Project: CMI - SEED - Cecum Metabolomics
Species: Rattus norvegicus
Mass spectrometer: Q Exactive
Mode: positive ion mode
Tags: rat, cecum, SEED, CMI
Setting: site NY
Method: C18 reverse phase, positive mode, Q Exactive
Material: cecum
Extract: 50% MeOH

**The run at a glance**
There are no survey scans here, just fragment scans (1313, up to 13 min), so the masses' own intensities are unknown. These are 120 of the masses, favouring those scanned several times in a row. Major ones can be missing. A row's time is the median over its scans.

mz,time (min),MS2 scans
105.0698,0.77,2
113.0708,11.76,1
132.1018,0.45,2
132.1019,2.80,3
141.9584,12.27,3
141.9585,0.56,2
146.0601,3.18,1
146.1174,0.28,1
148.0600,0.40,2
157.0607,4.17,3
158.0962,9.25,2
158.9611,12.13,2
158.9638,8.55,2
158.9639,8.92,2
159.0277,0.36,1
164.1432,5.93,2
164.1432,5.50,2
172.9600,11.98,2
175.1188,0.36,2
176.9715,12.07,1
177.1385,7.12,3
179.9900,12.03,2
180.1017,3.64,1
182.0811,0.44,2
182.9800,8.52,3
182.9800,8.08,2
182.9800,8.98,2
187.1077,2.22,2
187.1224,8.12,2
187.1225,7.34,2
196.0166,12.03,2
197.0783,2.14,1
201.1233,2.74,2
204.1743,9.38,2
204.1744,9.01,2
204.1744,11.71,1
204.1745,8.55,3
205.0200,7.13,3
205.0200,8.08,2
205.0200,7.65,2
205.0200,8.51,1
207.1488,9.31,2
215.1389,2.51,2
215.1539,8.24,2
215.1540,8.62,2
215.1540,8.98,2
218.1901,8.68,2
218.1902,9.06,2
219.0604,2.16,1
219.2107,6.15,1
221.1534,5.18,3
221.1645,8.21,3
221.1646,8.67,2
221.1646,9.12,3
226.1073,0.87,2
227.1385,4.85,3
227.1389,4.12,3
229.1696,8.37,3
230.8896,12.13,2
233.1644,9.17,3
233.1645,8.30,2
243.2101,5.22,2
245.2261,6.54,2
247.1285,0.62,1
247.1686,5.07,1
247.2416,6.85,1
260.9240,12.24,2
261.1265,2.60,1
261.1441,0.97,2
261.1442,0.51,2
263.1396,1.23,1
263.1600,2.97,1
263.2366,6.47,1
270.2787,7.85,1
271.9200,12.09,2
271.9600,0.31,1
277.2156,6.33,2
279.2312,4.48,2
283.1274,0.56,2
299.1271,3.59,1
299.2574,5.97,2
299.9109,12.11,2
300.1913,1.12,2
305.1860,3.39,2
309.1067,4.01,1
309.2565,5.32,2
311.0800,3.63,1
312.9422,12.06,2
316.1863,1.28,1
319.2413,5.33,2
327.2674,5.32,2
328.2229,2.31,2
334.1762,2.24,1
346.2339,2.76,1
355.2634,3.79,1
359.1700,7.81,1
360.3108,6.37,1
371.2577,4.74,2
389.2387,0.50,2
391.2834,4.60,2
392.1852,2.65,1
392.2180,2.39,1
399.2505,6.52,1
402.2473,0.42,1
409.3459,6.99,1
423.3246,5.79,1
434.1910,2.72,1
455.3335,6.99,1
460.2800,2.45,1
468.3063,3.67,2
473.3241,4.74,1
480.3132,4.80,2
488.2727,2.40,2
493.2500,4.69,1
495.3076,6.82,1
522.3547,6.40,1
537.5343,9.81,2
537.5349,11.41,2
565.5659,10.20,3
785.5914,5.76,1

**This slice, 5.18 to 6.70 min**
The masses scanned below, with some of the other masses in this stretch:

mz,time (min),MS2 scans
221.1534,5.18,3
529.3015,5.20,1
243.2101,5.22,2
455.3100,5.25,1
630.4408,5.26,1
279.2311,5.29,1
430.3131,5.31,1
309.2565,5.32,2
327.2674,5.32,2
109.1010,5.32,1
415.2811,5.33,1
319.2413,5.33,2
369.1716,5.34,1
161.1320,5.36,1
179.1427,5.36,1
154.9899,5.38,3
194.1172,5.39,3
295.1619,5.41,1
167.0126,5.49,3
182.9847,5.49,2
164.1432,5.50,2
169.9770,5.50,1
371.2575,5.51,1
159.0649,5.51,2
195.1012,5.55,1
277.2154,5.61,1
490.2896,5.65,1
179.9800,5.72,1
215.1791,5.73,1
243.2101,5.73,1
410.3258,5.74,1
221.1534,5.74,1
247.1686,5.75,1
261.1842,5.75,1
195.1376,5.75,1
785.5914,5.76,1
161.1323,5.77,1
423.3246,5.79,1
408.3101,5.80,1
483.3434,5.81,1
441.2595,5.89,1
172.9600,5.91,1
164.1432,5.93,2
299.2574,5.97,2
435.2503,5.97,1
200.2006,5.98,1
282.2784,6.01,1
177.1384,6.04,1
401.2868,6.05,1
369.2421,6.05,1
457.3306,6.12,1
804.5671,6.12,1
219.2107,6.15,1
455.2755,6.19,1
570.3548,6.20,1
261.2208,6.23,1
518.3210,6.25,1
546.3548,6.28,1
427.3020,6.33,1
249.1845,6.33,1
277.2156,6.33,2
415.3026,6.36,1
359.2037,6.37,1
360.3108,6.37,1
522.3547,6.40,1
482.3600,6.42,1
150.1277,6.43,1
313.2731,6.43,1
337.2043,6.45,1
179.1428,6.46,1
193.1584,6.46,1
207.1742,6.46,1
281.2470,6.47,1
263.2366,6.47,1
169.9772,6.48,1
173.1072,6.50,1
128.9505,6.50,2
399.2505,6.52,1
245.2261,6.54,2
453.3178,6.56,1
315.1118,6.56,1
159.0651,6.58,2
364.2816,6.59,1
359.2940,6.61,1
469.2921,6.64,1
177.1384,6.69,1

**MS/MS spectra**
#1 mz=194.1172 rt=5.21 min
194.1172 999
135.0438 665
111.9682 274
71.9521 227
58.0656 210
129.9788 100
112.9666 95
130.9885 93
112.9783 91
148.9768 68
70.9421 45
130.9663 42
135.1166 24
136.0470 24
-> Losses from the precursor: C3H9N to 135.0438. Ion C11H16NO2+, likely [M]+ of C11H16NO2; structure open.

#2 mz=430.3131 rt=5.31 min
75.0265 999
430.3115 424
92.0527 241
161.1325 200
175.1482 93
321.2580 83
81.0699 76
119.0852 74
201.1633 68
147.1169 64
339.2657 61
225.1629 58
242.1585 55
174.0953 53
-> Fragments: 321.2580 C24H33+, 175.1482 C13H19+, 161.1325 C12H17+, 92.0527 C3H10NS+, 81.0699 C6H9+, 75.0265 C3H7S+. Ion C27H44NOS+, likely [M+H-2H2O]+ of C27H47NO3S; structure open.
Structure candidates for C27H47NO3S [M+H-2H2O]+, most likely first: 24% CSCCNC(=O)CCC(C)C1CCC2C3C(O)CC4CC(O)CCC4(C)C3CCC12C | 11% CSCCNC(=O)CCC(C)C1CCC2C3CC(O)C4CC(O)CCC4(C)C3CCC12C (in silico) | 4% CSCCNC(=O)CCC(C)C1CCC2C3CCC4CC(O)CCC4(C)C3CC(O)C12C | 61% other

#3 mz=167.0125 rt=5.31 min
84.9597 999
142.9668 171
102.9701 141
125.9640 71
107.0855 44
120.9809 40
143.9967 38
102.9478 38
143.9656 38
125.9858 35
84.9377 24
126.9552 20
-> Likely inorganic or metal-containing ion.

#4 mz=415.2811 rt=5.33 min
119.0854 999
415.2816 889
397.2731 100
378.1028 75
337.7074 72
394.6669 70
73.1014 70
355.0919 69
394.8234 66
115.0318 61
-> Best ion formula, uncertain: C24H40NaO4+.

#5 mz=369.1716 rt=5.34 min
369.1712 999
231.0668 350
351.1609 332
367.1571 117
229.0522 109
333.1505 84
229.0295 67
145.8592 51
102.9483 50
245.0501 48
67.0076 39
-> Likely iron adduct ion: FeC18H33O4+.

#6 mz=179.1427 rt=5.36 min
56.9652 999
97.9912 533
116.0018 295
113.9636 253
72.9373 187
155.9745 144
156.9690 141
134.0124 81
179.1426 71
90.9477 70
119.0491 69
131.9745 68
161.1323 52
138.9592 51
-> Composition C12H19O+; not identified further. A better scan would help confirm this. Some main peaks are unassigned, so the spectrum may be mixed.

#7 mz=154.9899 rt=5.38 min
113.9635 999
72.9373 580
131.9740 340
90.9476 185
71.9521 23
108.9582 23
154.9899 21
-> Likely inorganic or metal-containing ion.

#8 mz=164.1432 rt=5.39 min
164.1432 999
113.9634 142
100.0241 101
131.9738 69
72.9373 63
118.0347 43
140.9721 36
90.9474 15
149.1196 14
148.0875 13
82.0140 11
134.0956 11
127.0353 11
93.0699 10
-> Composition C11H18N+; not identified further. Another ion of the same compound would help confirm this.

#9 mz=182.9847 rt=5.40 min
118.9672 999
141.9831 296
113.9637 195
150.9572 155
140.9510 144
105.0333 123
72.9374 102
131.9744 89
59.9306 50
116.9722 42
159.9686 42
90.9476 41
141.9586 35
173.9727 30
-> Likely inorganic or metal-containing ion.

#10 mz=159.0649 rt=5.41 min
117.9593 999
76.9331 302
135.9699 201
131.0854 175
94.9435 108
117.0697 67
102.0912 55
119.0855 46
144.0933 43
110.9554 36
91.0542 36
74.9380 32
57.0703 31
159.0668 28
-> Likely inorganic or metal-containing ion.

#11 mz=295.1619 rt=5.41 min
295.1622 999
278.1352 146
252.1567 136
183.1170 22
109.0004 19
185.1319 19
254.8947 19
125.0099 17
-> Losses from the precursor: NH3 to 278.1352, HNCO to 252.1567. Best ion formula, uncertain: C13H24N2NaO4+. A better scan would help confirm this.

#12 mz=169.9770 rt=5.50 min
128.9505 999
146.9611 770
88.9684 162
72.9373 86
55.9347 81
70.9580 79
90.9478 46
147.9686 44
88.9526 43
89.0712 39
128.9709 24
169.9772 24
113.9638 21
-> Likely inorganic or metal-containing ion.

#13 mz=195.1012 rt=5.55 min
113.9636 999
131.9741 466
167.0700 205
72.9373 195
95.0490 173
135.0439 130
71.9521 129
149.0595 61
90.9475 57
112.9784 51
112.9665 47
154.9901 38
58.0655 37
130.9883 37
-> Losses from the precursor: C2H4 to 167.0700. Ion C11H15O3+, likely [M+H]+ of C11H14O3; structure open. Some main peaks are unassigned, so the spectrum may be mixed.

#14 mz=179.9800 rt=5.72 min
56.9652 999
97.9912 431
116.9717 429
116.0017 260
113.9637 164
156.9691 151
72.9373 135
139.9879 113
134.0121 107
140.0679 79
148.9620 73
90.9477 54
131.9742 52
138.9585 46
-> Likely inorganic or metal-containing ion.

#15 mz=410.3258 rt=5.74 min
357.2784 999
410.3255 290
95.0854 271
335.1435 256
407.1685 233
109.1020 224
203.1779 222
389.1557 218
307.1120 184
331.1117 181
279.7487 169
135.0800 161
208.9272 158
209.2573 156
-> Composition C24H44NO4+; not identified further.

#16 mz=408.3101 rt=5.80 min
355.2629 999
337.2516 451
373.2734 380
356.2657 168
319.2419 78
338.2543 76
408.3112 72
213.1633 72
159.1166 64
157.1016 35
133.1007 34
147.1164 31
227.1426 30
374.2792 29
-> Losses from the precursor: H2O + NH3 to 373.2734. [M+NH4]+ of C24H38O4; a weak lead is 7alpha-hydroxy-3-oxo-5beta-cholan-24-oate, CC(CCC(=O)O)C1CCC2C3C(O)CC4CC(=O)CCC4(C)C3CCC12C or something close to it. Class: Steroids and steroid derivatives.

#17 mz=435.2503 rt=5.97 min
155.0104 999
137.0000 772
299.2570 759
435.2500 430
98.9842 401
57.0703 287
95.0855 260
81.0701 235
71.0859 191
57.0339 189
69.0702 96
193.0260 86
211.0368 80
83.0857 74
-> A weak lead: LPG 15:0, C21H43O9P, [M+H-2H2O]+.

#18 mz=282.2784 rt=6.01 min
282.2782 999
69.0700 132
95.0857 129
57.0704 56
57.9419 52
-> Composition C18H36NO+; not identified further.

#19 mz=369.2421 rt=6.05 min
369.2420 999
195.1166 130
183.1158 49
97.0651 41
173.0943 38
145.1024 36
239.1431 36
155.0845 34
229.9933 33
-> Best ion formula, uncertain: C24H33O3+.
Structure candidates for C24H32O3 [M+H]+, most likely first: 16% CCC12CCC3C(C4CC4C4=CC(=O)CCC43C)C1CCC21CCC(=O)O1 | 13% CCC12CCC3C4CCC(=O)C=C4C(CO)CC3C1C1CC1C21C=CCO1 | 11% CCC12CCC3C4CCC(=O)C=C4C4CC4C3C1C1CC1C2(O)C=CCO | 60% other

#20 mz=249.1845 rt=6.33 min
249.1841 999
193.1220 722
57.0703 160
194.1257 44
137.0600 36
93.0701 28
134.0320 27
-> Losses from the precursor: C4H8 to 193.1220. Peaks explained: 193.1220 C12H17O2+, 137.0600 C8H9O2+, 57.0703 C4H9+. Likely 3',5'-Bis(tert-butyl)-4'-hydroxyacetophenone, CC(=O)c1cc(C(C)(C)C)c(O)c(C(C)(C)C)c1 (C16H24O2, [M+H]+).
Structure candidates for C16H24O2 [M+H]+, most likely first: 76% 3',5'-Bis(tert-butyl)-4'-hydroxyacetophenone, CC(=O)c1cc(C(C)(C)C)c(O)c(C(C)(C)C)c1 | 3% 1-(3,5-ditert-butyl-2-hydroxyphenyl)ethanone, CC(=O)c1cc(C(C)(C)C)cc(C(C)(C)C)c1O | 3% 7-tert-butyl-2,2,8-trimethyl-3,4-dihydrochromen-6-ol, Cc1c2c(cc(O)c1C(C)(C)C)CCC(C)(C)O2 | 18% other

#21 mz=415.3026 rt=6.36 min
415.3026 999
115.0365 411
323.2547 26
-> Peaks explained: 323.2547 C18H36NaO3+, 115.0365 C3H8NaO3+. Best ion formula, uncertain: C21H44NaO6+.

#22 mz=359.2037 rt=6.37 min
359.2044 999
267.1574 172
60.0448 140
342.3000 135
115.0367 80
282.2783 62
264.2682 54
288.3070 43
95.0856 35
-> By mass alone: 95.0856 C7H11+, 60.0448 C2H6NO+. No formula scored well. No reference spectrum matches.

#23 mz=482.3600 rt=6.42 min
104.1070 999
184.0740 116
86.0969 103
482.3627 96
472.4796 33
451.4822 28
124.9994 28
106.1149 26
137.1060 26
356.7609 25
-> Fragments: 184.0740 C5H15NO4P+, 104.1070 C5H14NO+, 86.0969 C5H12N+. Probably LPC O-16:0, C24H52NO6P, as [M+H]+.

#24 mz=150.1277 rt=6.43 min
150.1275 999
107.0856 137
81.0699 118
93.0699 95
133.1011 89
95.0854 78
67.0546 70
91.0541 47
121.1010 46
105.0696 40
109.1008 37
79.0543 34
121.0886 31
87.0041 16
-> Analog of rimantadine (CC(N)C12CC3CC(CC(C3)C1)C2); mass difference -30.0470, -C2H6. Ion C10H16N+, neutral C10H15N. Treat the relationship as a lead only.

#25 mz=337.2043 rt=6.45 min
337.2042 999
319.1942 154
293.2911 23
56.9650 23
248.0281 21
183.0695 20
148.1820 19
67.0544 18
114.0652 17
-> Losses from the precursor: H2O to 319.1942. By mass alone: 67.0544 C5H7+. Tentative formulas, best first: C17H29N4OS+ 0.38. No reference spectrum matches.

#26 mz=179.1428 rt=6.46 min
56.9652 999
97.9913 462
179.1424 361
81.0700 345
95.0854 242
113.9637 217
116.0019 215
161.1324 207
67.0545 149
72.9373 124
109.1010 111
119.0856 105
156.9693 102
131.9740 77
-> Losses from the precursor: H2O to 161.1324. Assigned ions: 161.1324 C12H17+, 119.0856 C9H11+, 109.1010 C8H13+, 95.0854 C7H11+, 81.0700 C6H9+, 67.0545 C5H7+. Ion C12H19O+, likely [M+H]+ of C12H18O; structure open. Some main peaks are unassigned, so the spectrum may be mixed.

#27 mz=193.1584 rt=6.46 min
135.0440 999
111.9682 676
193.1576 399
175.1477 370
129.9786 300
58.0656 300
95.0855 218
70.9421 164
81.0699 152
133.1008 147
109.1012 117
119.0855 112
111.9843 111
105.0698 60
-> Losses from the precursor: H2O to 175.1477. Ion C13H21O+, likely [M+H]+ of C13H20O; structure open. Some main peaks are unassigned, so the spectrum may be mixed.

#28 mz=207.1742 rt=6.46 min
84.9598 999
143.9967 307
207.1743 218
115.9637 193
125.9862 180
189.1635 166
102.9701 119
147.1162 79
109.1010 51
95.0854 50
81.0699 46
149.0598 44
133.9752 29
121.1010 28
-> Losses from the precursor: H2O to 189.1635. Assigned ions: 189.1635 C14H21+, 147.1162 C11H15+, 109.1010 C8H13+, 95.0854 C7H11+. Composition C14H23O+; not identified further. Some main peaks are unassigned, so the spectrum may be mixed.

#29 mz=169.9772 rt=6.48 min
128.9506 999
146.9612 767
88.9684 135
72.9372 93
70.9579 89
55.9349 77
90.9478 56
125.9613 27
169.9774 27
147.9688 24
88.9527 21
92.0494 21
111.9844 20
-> Likely inorganic or metal-containing ion.

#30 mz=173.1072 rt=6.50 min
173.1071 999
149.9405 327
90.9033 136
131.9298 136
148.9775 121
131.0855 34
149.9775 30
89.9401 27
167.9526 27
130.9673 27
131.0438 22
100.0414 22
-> Likely inorganic or metal-containing ion. A better scan would help confirm this.

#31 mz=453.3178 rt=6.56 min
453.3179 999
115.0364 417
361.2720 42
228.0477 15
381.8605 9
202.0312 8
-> Ion C24H46NaO6+, likely [M+Na]+ of C24H46O6; structure open.

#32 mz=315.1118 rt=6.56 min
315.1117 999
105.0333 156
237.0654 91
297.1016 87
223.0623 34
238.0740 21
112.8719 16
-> Ion C20H15N2O2+, likely [M+H]+ of C20H14N2O2; structure open. Class: Anthracenes.
Structure candidates for C20H14N2O2 [M+H]+, most likely first: 48% 1-amino-4-anilinoanthracene-9,10-dione, Nc1ccc(Nc2ccccc2)c2c1C(=O)c1ccccc1C2=O | 52% other

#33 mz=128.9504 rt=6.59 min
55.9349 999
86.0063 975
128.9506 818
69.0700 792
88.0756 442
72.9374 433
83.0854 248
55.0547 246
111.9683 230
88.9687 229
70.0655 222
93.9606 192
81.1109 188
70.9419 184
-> Likely iron adduct ion: FeC2H3NO2+. A better scan would help confirm this.

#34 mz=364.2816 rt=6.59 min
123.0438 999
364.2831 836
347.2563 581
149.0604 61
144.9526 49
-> Composition C20H39NNaO3+; not identified further. Another ion of the same compound would help confirm this.

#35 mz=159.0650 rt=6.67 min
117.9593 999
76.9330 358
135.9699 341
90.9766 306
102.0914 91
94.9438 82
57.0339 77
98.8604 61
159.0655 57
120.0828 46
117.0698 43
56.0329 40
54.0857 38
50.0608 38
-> Likely inorganic or metal-containing ion. A better scan would help confirm this.

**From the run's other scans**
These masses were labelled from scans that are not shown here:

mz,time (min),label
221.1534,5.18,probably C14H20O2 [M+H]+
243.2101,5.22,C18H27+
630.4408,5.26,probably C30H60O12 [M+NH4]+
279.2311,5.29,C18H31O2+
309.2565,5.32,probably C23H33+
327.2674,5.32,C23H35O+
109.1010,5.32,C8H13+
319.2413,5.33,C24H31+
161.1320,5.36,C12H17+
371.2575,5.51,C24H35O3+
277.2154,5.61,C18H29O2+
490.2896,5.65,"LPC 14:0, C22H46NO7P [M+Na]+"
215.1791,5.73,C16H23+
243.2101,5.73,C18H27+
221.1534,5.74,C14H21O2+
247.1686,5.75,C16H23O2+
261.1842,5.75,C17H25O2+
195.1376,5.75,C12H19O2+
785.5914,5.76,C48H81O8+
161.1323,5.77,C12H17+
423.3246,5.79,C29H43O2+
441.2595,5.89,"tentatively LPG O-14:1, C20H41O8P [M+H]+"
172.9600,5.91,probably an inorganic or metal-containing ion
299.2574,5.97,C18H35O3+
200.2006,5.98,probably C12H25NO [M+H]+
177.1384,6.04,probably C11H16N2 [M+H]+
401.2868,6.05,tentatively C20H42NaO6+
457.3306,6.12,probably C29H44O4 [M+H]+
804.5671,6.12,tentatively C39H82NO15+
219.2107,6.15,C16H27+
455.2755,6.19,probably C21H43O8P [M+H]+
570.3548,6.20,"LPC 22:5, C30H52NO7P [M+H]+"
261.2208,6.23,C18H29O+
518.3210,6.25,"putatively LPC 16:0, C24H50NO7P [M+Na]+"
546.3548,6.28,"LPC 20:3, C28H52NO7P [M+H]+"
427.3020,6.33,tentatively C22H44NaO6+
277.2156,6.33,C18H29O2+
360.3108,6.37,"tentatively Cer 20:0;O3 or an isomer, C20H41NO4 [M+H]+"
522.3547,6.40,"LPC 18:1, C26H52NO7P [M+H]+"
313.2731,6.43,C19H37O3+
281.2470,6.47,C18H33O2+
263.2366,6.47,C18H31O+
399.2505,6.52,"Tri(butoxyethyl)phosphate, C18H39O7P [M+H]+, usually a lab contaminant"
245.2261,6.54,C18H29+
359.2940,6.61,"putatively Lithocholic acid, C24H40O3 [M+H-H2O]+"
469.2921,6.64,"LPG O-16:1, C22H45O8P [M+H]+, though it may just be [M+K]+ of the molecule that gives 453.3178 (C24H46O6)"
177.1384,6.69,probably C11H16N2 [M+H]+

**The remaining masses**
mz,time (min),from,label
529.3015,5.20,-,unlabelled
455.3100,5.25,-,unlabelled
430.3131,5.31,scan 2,probably C27H47NO3S [M+H-2H2O]+
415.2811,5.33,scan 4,tentatively C24H40NaO4+
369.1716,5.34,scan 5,probably an iron adduct ion
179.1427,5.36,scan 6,probably C12H19O+ (the spectrum may be mixed)
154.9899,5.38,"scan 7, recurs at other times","probably an inorganic or metal-containing ion (perhaps background, or a peak's tail)"
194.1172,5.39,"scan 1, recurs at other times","probably C11H16NO2 [M]+ (perhaps background, or a peak's tail)"
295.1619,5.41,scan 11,tentatively C13H24N2NaO4+
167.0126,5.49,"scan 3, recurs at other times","probably an inorganic or metal-containing ion (perhaps background, or a peak's tail)"
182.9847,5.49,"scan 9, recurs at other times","probably an inorganic or metal-containing ion (perhaps background, or a peak's tail)"
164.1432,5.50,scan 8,probably C11H18N+
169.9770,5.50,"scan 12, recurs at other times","probably an inorganic or metal-containing ion (perhaps background, or a peak's tail)"
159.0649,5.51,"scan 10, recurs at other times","probably an inorganic or metal-containing ion (perhaps background, or a peak's tail)"
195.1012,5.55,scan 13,probably C11H14O3 [M+H]+ (the spectrum may be mixed)
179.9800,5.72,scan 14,probably an inorganic or metal-containing ion
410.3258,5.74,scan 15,probably C24H44NO4+
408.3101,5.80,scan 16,"tentatively 7alpha-hydroxy-3-oxo-5beta-cholan-24-oate or an isomer, C24H38O4 [M+NH4]+"
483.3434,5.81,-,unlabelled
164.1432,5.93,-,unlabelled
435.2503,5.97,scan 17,"tentatively LPG 15:0, C21H43O9P [M+H-2H2O]+"
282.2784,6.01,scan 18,C18H36NO+
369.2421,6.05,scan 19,tentatively C24H33O3+
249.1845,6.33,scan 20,"likely 3',5'-Bis(tert-butyl)-4'-hydroxyacetophenone, C16H24O2 [M+H]+, usually a lab contaminant"
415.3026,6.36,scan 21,tentatively C21H44NaO6+
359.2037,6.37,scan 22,unlabelled
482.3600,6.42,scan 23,"likely LPC O-16:0, C24H52NO6P [M+H]+"
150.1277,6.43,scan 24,C10H16N+
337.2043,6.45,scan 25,unlabelled
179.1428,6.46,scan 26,probably C12H18O [M+H]+ (the spectrum may be mixed)
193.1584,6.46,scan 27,probably C13H20O [M+H]+ (the spectrum may be mixed)
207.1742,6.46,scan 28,probably C14H23O+ (the spectrum may be mixed)
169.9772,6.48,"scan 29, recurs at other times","probably an inorganic or metal-containing ion (perhaps background, or a peak's tail)"
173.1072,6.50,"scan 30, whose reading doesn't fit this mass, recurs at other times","unlabelled (perhaps background, or a peak's tail)"
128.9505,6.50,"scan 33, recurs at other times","probably an iron adduct ion (perhaps background, or a peak's tail)"
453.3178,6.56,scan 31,probably C24H46O6 [M+Na]+
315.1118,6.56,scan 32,probably C20H14N2O2 [M+H]+
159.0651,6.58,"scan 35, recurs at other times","probably an inorganic or metal-containing ion (perhaps background, or a peak's tail)"
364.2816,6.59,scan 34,probably C20H39NNaO3+